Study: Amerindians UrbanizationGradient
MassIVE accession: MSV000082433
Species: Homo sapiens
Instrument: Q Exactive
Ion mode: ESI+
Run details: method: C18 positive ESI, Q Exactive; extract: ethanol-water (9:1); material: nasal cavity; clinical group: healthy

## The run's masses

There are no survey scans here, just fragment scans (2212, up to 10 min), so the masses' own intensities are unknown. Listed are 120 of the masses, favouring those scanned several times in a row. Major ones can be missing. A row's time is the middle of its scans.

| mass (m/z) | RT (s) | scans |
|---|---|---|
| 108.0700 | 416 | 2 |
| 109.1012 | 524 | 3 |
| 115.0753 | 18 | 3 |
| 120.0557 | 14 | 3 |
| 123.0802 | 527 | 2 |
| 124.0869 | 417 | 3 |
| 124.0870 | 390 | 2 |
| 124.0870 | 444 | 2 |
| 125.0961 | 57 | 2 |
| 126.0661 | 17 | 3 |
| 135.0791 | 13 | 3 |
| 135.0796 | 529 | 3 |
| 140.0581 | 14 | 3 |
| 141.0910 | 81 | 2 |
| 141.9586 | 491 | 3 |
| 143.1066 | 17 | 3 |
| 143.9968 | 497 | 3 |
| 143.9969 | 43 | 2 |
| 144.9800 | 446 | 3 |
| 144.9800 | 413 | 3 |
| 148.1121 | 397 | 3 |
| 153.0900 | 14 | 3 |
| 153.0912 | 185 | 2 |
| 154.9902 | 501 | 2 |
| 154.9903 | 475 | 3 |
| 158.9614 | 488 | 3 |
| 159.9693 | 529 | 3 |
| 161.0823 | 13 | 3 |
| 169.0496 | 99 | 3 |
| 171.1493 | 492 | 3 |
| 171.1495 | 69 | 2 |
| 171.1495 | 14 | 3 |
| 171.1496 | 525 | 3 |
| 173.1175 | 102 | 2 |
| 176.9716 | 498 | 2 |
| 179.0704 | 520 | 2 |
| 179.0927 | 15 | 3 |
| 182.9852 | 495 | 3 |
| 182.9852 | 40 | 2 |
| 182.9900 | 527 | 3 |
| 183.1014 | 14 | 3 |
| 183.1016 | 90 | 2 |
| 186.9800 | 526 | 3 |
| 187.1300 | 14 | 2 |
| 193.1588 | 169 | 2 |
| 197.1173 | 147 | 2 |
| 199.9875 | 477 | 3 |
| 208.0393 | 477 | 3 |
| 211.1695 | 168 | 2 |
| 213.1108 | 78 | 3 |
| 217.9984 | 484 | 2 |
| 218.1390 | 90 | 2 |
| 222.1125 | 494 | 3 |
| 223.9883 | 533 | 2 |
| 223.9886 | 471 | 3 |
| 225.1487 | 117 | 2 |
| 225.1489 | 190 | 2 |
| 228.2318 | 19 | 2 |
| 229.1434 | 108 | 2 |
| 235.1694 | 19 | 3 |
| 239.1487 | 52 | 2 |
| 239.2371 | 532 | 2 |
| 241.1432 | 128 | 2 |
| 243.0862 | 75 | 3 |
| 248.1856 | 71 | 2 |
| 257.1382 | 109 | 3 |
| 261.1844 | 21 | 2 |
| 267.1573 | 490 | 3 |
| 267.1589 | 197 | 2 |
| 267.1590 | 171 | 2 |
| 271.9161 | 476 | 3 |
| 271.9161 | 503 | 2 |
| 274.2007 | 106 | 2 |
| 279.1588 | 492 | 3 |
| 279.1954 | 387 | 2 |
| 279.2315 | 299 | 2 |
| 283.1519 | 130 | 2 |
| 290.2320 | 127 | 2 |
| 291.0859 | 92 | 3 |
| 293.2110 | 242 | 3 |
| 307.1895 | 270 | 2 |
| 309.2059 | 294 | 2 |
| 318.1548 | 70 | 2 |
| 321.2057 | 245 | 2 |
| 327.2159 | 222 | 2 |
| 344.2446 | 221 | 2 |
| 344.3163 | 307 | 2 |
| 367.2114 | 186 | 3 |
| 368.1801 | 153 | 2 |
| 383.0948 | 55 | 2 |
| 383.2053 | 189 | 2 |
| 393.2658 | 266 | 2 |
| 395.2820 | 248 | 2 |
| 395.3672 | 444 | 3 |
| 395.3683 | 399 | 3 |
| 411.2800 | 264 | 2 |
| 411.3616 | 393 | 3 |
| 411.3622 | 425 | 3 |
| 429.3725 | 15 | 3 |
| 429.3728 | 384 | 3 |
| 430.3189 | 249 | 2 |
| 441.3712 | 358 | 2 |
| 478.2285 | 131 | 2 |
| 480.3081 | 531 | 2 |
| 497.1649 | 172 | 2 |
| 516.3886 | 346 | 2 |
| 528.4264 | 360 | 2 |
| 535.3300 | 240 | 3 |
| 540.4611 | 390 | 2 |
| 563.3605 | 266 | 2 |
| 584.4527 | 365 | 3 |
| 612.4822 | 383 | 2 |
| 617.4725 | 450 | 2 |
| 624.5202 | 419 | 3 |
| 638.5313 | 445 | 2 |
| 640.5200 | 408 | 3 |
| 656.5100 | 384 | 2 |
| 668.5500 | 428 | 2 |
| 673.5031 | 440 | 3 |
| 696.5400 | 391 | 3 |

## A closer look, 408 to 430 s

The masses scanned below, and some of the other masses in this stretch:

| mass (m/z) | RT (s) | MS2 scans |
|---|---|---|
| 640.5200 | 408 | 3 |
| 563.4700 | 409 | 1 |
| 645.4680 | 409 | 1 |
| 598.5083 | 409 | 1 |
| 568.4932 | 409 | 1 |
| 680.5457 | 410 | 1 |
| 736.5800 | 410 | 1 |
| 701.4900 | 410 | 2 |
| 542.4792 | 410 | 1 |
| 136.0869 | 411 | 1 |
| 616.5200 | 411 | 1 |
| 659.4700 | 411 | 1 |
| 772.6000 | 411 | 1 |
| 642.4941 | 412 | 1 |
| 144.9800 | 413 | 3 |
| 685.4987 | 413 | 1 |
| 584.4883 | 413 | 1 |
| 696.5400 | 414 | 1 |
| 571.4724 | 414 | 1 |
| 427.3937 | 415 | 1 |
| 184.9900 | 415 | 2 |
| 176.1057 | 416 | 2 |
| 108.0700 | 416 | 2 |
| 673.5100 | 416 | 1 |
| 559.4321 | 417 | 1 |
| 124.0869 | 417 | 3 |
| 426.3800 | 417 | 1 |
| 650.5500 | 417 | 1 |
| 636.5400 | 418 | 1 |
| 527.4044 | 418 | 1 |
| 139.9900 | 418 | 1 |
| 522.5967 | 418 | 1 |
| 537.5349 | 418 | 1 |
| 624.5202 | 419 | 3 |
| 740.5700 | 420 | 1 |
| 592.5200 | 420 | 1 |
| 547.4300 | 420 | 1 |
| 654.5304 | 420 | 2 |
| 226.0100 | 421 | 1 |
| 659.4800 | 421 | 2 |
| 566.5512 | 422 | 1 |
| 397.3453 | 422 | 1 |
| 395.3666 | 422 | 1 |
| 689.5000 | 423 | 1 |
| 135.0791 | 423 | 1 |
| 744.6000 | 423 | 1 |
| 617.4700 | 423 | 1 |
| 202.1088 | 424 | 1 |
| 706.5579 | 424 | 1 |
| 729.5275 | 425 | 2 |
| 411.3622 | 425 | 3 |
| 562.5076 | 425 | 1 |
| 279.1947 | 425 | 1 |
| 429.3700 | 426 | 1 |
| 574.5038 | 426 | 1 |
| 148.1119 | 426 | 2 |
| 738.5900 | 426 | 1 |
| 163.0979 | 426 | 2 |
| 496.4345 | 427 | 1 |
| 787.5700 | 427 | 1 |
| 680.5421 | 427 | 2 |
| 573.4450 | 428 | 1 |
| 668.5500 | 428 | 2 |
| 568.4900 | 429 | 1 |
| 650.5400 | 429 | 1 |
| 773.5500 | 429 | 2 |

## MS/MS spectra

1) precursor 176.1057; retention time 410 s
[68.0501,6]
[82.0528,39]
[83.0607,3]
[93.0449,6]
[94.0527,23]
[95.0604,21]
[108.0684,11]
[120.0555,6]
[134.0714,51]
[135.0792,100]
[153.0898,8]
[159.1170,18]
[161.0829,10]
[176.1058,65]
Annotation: By mass alone: 134.0714 C7H8N3+, 120.0555 C6H6N3+, 68.0501 C4H6N+. Formula: undetermined. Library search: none.

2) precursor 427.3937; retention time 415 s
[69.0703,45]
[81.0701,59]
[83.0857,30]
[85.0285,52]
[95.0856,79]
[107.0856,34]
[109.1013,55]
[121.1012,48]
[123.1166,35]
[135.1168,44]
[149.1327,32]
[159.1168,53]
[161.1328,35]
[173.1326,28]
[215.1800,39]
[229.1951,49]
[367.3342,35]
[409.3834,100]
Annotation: Likely formula C30H50O ([M+H]+, ion C30H51O+). (p = 0.93).
Peak formulas, by exact mass: 409.3834: C30H49+ | 229.1951: C17H25+ | 215.1800: C16H23+ | 173.1326: C13H17+ | 161.1328: C12H17+ | 159.1168: C12H15+ | 149.1327: C11H17+ | 135.1168: C10H15+ | 123.1166: C9H15+ | 109.1013: C8H13+ | 107.0856: C8H11+ | 95.0856: C7H11+ | 83.0857: C6H11+ | 81.0701: C6H9+ | 69.0703: C5H9+
Ranked candidates for C30H50O [M+H]+: Citrostadienol, CC=C(CCC(C)C1CCC2C3=CCC4C(C)C(O)CCC4(C)C3CCC21C)C(C)C: 13% | obtusifoliol, C=C(CCC(C)C1CCC2(C)C3=C(CCC12C)C1(C)CCC(O)C(C)C1CC3)C(C)C: 7% | not listed: 80%

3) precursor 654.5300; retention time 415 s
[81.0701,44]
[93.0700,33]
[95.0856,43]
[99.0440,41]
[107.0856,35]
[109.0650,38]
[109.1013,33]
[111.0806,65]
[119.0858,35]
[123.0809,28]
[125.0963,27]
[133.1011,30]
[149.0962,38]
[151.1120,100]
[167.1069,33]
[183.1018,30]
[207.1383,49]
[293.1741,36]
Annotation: Likely formula C38H68O7 ([M+NH4]+, ion C38H72NO7+). (p = 0.80).
Peak formulas, by exact mass: 293.1741: C17H25O4+ | 207.1383: C13H19O2+ | 183.1018: C10H15O3+ | 167.1069: C10H15O2+ | 151.1120: C10H15O+ | 149.0962: C10H13O+ | 119.0858: C9H11+ | 111.0806: C7H11O+ | 109.1013: C8H13+ | 109.0650: C7H9O+ | 107.0856: C8H11+ | 99.0440: C5H7O2+ | 95.0856: C7H11+ | 93.0700: C7H9+ | 81.0701: C6H9+

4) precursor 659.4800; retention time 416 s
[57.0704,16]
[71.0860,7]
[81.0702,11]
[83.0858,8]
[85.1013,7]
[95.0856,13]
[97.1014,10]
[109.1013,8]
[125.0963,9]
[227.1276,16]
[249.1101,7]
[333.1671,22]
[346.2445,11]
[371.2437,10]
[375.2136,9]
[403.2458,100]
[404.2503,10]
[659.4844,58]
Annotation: By mass alone: 109.1013 C8H13+, 97.1014 C7H13+, 95.0856 C7H11+, 85.1013 C6H13+, 83.0858 C6H11+, 81.0702 C6H9+, 71.0860 C5H11+, 57.0704 C4H9+. Formula: undetermined. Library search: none.

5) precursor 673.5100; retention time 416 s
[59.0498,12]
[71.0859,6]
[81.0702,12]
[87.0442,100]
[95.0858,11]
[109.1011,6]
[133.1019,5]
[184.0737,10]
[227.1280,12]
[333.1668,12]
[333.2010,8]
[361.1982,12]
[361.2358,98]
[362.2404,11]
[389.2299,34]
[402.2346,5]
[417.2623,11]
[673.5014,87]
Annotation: By mass alone: 109.1011 C8H13+, 95.0858 C7H11+, 87.0442 C4H7O2+, 81.0702 C6H9+, 71.0859 C5H11+, 59.0498 C3H7O+. Formula: undetermined. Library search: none.

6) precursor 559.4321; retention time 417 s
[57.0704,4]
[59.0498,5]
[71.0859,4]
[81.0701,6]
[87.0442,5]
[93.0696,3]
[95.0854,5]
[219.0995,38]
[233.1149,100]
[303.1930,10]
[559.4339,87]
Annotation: Tentative composition C33H60NaO5+. This ion alone may not settle the call. (p = 0.76).
Peak formulas, by exact mass: 559.4339: C33H60NaO5+ precursor | 303.1930: C17H28NaO3+ | 233.1149: C12H18NaO3+ | 219.0995: C11H16NaO3+ | 95.0854: C7H11+ | 87.0442: C4H7O2+ | 81.0701: C6H9+ | 59.0498: C3H7O+ | 57.0704: C4H9+

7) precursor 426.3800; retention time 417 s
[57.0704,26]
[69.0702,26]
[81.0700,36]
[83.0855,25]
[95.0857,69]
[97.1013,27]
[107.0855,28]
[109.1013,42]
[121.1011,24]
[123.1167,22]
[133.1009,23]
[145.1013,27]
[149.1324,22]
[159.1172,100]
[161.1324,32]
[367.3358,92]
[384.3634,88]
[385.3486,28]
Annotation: By mass alone: 161.1324 C12H17+, 159.1172 C12H15+, 149.1324 C11H17+, 145.1013 C11H13+, 123.1167 C9H15+, 109.1013 C8H13+, 107.0855 C8H11+, 97.1013 C7H13+, 95.0857 C7H11+, 83.0855 C6H11+, 81.0700 C6H9+, 69.0702 C5H9+, 57.0704 C4H9+. Formula: undetermined. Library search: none.

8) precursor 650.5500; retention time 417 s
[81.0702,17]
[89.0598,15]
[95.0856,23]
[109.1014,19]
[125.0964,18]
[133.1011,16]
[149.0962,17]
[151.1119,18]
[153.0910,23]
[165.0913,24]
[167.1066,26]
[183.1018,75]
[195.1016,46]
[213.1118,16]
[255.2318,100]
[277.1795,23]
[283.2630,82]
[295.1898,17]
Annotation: Ranked ion formulas (unconfirmed): C43H72NO3+ 0.68. Assuming C43H72NO3+: fragments: 283.2630 C18H35O2+, 277.1795 C17H25O3+, 255.2318 C16H31O2+, 195.1016 C11H15O3+, 183.1018 C10H15O3+, 167.1066 C10H15O2+, 165.0913 C10H13O2+, 153.0910 C9H13O2+, 151.1119 C10H15O+, 149.0962 C10H13O+, 109.1014 C8H13+, 95.0856 C7H11+, 81.0702 C6H9+. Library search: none.

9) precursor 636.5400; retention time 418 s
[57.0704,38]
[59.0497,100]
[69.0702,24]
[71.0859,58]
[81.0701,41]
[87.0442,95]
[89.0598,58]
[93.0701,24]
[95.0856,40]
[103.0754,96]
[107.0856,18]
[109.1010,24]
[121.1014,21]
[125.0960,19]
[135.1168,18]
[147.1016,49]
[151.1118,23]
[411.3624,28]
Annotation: Ranked ion formulas (unconfirmed): C35H74NO8+ 0.79. Assuming C35H74NO8+: assigned product ions: 151.1118 C10H15O+, 147.1016 C7H15O3+, 135.1168 C10H15+, 109.1010 C8H13+, 107.0856 C8H11+, 103.0754 C5H11O2+, 95.0856 C7H11+, 93.0701 C7H9+, 87.0442 C4H7O2+, 81.0701 C6H9+, 71.0859 C5H11+, 69.0702 C5H9+, 59.0497 C3H7O+, 57.0704 C4H9+. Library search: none.

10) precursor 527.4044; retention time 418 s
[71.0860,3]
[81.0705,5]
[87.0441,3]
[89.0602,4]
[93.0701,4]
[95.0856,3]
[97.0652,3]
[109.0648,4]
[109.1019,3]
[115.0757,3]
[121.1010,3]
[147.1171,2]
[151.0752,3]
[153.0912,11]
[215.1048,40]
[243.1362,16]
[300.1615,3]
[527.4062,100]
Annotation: By mass alone: 147.1171 C11H15+, 115.0757 C6H11O2+, 109.1019 C8H13+, 97.0652 C6H9O+, 95.0856 C7H11+, 93.0701 C7H9+, 89.0602 C4H9O2+, 87.0441 C4H7O2+, 81.0705 C6H9+, 71.0860 C5H11+. Formula: undetermined. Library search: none.

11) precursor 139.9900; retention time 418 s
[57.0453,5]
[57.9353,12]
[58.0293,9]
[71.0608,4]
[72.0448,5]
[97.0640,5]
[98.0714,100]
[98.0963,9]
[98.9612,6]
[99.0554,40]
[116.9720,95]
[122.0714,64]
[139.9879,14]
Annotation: Formula: undetermined. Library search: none.

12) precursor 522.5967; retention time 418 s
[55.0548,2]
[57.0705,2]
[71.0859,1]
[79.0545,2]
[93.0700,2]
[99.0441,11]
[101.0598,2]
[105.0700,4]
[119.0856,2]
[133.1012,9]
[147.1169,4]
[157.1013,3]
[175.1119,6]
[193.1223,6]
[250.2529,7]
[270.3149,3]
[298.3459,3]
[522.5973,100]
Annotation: Tentative composition C36H76N+. A better scan would help confirm this.

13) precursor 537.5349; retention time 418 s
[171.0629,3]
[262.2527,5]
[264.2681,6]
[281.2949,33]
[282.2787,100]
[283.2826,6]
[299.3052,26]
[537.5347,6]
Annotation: [M+H]+ of C34H68N2O2; probably N-[2-(hexadecanoylamino)ethyl]hexadecanamide, CCCCCCCCCCCCCCCC(=O)NCCNC(=O)CCCCCCCCCCCCCCC or a near isomer. (p = 0.71). Class: Fatty Acyls.
Peak formulas, by exact mass: 537.5347: C34H69N2O2+ precursor | 299.3052: C18H39N2O+ | 282.2787: C18H36NO+ | 281.2949: C18H37N2+ | 264.2681: C18H34N+ | 262.2527: C18H32N+

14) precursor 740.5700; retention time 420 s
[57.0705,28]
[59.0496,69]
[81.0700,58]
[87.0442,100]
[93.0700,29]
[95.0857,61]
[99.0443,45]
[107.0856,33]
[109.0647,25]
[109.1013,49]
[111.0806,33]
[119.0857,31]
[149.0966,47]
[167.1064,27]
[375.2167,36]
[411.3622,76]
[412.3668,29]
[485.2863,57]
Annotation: By mass alone: 149.0966 C10H13O+, 119.0857 C9H11+, 109.1013 C8H13+, 107.0856 C8H11+, 99.0443 C5H7O2+, 95.0857 C7H11+, 93.0700 C7H9+, 87.0442 C4H7O2+, 81.0700 C6H9+, 59.0496 C3H7O+, 57.0705 C4H9+. Formula: undetermined. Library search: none.

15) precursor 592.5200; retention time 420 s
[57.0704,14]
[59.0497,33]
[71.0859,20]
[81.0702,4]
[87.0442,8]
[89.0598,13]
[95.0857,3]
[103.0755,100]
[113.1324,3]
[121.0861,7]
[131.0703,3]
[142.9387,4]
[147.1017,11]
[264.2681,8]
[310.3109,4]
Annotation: By mass alone: 89.0598 C4H9O2+, 87.0442 C4H7O2+, 71.0859 C5H11+, 59.0497 C3H7O+, 57.0704 C4H9+. Formula: undetermined. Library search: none.

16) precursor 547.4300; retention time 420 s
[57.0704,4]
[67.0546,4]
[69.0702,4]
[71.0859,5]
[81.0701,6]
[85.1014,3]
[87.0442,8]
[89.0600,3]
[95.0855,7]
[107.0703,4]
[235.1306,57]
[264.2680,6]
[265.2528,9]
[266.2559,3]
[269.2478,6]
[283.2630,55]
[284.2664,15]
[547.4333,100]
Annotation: By mass alone: 107.0703 C4H11O3+, 95.0855 C7H11+, 87.0442 C4H7O2+, 85.1014 C6H13+, 81.0701 C6H9+, 71.0859 C5H11+, 69.0702 C5H9+, 67.0546 C5H7+, 57.0704 C4H9+. Formula: undetermined. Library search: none.

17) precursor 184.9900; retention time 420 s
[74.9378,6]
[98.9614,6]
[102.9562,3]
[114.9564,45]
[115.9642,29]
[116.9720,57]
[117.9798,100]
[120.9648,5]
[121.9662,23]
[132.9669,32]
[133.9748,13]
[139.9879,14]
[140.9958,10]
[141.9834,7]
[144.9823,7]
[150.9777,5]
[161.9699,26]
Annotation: Reads as inorganic or metal-containing ion. (p = 0.80)

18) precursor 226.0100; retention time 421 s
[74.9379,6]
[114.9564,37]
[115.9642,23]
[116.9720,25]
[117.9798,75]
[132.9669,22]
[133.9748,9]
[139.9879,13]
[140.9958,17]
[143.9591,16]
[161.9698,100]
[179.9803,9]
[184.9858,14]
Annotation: Reads as inorganic or metal-containing ion. (p = 0.80)

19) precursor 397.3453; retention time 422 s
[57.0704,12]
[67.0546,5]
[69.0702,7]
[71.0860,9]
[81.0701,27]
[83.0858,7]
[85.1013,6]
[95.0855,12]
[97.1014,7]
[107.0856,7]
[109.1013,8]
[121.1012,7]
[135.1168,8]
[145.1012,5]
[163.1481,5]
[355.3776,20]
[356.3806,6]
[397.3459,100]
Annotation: Likely formula C28H44O ([M+H]+, ion C28H45O+). (p = 0.75). Class: Steroids and steroid derivatives.
Peak formulas, by exact mass: 397.3459: C28H45O+ precursor | 163.1481: C12H19+ | 145.1012: C11H13+ | 135.1168: C10H15+ | 109.1013: C8H13+ | 107.0856: C8H11+ | 97.1014: C7H13+ | 95.0855: C7H11+ | 85.1013: C6H13+ | 83.0858: C6H11+ | 81.0701: C6H9+ | 71.0860: C5H11+ | 69.0702: C5H9+ | 67.0546: C5H7+ | 57.0704: C4H9+
Ranked candidates for C28H44O [M+H]+: campesta-3,5-dien-7-one, CC(C)C(C)CCC(C)C1CCC2C3C(=O)C=C4C=CCCC4(C)C3CCC12C: 10% | not listed: 90%

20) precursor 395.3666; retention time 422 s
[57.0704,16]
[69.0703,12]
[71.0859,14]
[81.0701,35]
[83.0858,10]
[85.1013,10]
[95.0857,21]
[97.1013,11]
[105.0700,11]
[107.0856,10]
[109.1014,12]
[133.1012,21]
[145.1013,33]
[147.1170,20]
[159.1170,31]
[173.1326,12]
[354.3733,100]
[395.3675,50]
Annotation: Likely formula C29H50O2 ([M+H-2H2O]+, ion C29H47+). (p = 0.80). Class: Steroids and steroid derivatives. A better scan would help confirm this.
Peak formulas, by exact mass: 395.3675: C29H47+ precursor | 173.1326: C13H17+ | 159.1170: C12H15+ | 147.1170: C11H15+ | 145.1013: C11H13+ | 109.1014: C8H13+ | 107.0856: C8H11+ | 105.0700: C8H9+ | 97.1013: C7H13+ | 95.0857: C7H11+ | 85.1013: C6H13+ | 83.0858: C6H11+ | 81.0701: C6H9+ | 71.0859: C5H11+ | 69.0703: C5H9+ | 57.0704: C4H9+

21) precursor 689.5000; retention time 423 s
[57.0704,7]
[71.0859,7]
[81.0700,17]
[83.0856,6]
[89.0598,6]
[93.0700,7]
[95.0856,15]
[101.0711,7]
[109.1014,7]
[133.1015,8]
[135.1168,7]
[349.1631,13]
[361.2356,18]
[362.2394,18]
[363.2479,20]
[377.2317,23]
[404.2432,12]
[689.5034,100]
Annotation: By mass alone: 135.1168 C10H15+, 109.1014 C8H13+, 101.0711 C4H9N2O+, 95.0856 C7H11+, 93.0700 C7H9+, 89.0598 C4H9O2+, 83.0856 C6H11+, 81.0700 C6H9+, 71.0859 C5H11+, 57.0704 C4H9+. Commonly read as 89.0598 (polyethylene glycol unit), though other structures fit. Formula: undetermined. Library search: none.

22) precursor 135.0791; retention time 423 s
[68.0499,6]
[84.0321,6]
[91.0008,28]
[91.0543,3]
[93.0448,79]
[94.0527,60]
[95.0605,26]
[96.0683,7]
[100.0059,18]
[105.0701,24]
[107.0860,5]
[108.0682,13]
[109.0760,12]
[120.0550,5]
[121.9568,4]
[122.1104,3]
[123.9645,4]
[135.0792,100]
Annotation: Precursor loses HCN to 108.0682. By mass alone: 120.0550 C6H6N3+, 107.0860 C8H11+, 105.0701 C8H9+, 95.0605 C5H7N2+, 93.0448 C5H5N2+, 68.0499 C4H6N+. Formula: undetermined. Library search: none.

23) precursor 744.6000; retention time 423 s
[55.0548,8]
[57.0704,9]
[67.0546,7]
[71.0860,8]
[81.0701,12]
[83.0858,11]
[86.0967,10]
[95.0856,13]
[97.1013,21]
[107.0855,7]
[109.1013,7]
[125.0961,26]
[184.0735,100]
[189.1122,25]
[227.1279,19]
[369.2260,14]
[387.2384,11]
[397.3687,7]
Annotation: By mass alone: 109.1013 C8H13+, 107.0855 C8H11+, 97.1013 C7H13+, 95.0856 C7H11+, 86.0967 C5H12N+, 83.0858 C6H11+, 81.0701 C6H9+, 71.0860 C5H11+, 67.0546 C5H7+, 57.0704 C4H9+, 55.0548 C4H7+. Formula: undetermined. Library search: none.

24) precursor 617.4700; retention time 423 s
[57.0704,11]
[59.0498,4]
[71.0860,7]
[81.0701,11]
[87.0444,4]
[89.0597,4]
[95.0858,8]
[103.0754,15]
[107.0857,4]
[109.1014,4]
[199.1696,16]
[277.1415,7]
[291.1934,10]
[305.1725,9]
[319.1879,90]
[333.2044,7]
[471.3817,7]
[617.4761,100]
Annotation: By mass alone: 95.0858 C7H11+, 81.0701 C6H9+, 71.0860 C5H11+, 57.0704 C4H9+. Formula: undetermined. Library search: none.

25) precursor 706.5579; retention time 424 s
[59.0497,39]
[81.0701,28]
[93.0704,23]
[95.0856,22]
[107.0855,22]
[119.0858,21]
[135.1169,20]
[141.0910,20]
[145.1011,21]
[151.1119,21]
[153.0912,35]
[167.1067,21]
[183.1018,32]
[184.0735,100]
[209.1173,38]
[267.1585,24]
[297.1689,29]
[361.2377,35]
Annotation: By mass alone: 145.1011 C11H13+, 135.1169 C10H15+, 119.0858 C9H11+, 107.0855 C8H11+, 95.0856 C7H11+, 93.0704 C7H9+, 81.0701 C6H9+, 59.0497 C3H7O+. Formula: undetermined. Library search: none.

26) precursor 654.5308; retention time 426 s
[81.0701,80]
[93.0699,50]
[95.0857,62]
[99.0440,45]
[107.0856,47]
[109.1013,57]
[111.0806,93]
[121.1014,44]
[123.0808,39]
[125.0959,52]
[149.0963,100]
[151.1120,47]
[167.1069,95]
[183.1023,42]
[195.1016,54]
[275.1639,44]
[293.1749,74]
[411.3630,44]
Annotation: Likely formula C38H68O7 ([M+NH4]+, ion C38H72NO7+). (p = 0.80).
Peak formulas, by exact mass: 293.1749: C17H25O4+ | 275.1639: C17H23O3+ | 195.1016: C11H15O3+ | 183.1023: C10H15O3+ | 167.1069: C10H15O2+ | 151.1120: C10H15O+ | 149.0963: C10H13O+ | 111.0806: C7H11O+ | 109.1013: C8H13+ | 107.0856: C8H11+ | 99.0440: C5H7O2+ | 95.0857: C7H11+ | 93.0699: C7H9+ | 81.0701: C6H9+

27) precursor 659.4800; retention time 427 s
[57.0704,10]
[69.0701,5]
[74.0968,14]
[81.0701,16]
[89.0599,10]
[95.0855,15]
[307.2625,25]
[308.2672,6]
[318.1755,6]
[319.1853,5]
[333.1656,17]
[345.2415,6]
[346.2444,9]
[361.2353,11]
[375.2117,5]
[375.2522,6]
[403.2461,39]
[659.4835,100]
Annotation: By mass alone: 95.0855 C7H11+, 89.0599 C4H9O2+, 81.0701 C6H9+, 74.0968 C4H12N+, 69.0701 C5H9+, 57.0704 C4H9+. Commonly read as 89.0599 (polyethylene glycol unit), though other structures fit. Formula: undetermined. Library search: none.

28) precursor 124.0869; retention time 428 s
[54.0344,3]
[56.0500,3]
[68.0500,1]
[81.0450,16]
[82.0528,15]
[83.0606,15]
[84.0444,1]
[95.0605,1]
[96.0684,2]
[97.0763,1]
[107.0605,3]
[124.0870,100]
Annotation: The ion is C6H10N3+. (p = 1.00).
Peak formulas, by exact mass: 124.0870: C6H10N3+ precursor | 107.0605: C6H7N2+ | 97.0763: C5H9N2+ | 95.0605: C5H7N2+ | 83.0606: C4H7N2+ | 81.0450: C4H5N2+ | 68.0500: C4H6N+ | 56.0500: C3H6N+ | 54.0344: C3H4N+

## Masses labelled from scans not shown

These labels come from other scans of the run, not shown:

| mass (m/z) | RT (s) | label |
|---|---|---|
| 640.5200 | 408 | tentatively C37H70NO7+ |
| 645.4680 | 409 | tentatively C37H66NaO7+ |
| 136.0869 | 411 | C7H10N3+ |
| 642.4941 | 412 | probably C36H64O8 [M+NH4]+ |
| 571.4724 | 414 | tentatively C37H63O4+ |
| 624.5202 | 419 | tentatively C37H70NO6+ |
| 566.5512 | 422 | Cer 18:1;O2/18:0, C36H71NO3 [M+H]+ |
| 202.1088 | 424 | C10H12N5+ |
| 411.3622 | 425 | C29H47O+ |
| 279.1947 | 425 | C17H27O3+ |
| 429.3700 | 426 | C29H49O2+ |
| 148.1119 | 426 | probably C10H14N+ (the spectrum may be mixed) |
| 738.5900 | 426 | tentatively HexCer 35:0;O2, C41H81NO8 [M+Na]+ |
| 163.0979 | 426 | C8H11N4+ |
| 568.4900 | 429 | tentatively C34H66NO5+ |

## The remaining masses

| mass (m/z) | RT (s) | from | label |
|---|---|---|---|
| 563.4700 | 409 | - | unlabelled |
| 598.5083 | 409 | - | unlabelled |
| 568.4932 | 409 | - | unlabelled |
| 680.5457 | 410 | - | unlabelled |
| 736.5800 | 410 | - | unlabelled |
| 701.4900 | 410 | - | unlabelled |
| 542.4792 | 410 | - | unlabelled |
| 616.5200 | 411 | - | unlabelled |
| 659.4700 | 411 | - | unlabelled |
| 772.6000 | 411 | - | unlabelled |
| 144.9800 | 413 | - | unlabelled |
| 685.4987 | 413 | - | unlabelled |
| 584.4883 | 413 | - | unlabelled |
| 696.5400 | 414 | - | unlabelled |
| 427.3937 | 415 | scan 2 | probably C30H50O [M+H]+ |
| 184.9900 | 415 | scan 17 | probably an inorganic or metal-containing ion |
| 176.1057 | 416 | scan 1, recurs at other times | unlabelled (perhaps background, or a peak's tail) |
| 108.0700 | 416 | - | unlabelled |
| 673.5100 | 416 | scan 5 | unlabelled |
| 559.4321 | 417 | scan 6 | tentatively C33H60NaO5+ |
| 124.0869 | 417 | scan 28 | C6H10N3+ |
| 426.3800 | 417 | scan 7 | unlabelled |
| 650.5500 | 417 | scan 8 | unlabelled |
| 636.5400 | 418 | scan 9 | unlabelled |
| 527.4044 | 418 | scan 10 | unlabelled |
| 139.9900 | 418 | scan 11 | unlabelled |
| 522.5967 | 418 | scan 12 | tentatively C36H76N+ |
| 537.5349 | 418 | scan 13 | likely N-[2-(hexadecanoylamino)ethyl]hexadecanamide or an isomer, C34H68N2O2 [M+H]+, usually a lab contaminant |
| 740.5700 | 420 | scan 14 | unlabelled |
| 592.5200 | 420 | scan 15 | unlabelled |
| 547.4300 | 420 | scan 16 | unlabelled |
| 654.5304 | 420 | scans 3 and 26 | probably C38H68O7 [M+NH4]+ |
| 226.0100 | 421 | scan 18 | probably an inorganic or metal-containing ion |
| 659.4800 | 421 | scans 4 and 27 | unlabelled |
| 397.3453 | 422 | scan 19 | probably C28H44O [M+H]+ |
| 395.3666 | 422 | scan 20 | probably C29H50O2 [M+H-2H2O]+ |
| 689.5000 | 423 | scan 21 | unlabelled |
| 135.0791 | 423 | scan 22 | unlabelled |
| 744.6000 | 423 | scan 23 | unlabelled |
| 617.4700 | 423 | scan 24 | unlabelled |
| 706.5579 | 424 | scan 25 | unlabelled |
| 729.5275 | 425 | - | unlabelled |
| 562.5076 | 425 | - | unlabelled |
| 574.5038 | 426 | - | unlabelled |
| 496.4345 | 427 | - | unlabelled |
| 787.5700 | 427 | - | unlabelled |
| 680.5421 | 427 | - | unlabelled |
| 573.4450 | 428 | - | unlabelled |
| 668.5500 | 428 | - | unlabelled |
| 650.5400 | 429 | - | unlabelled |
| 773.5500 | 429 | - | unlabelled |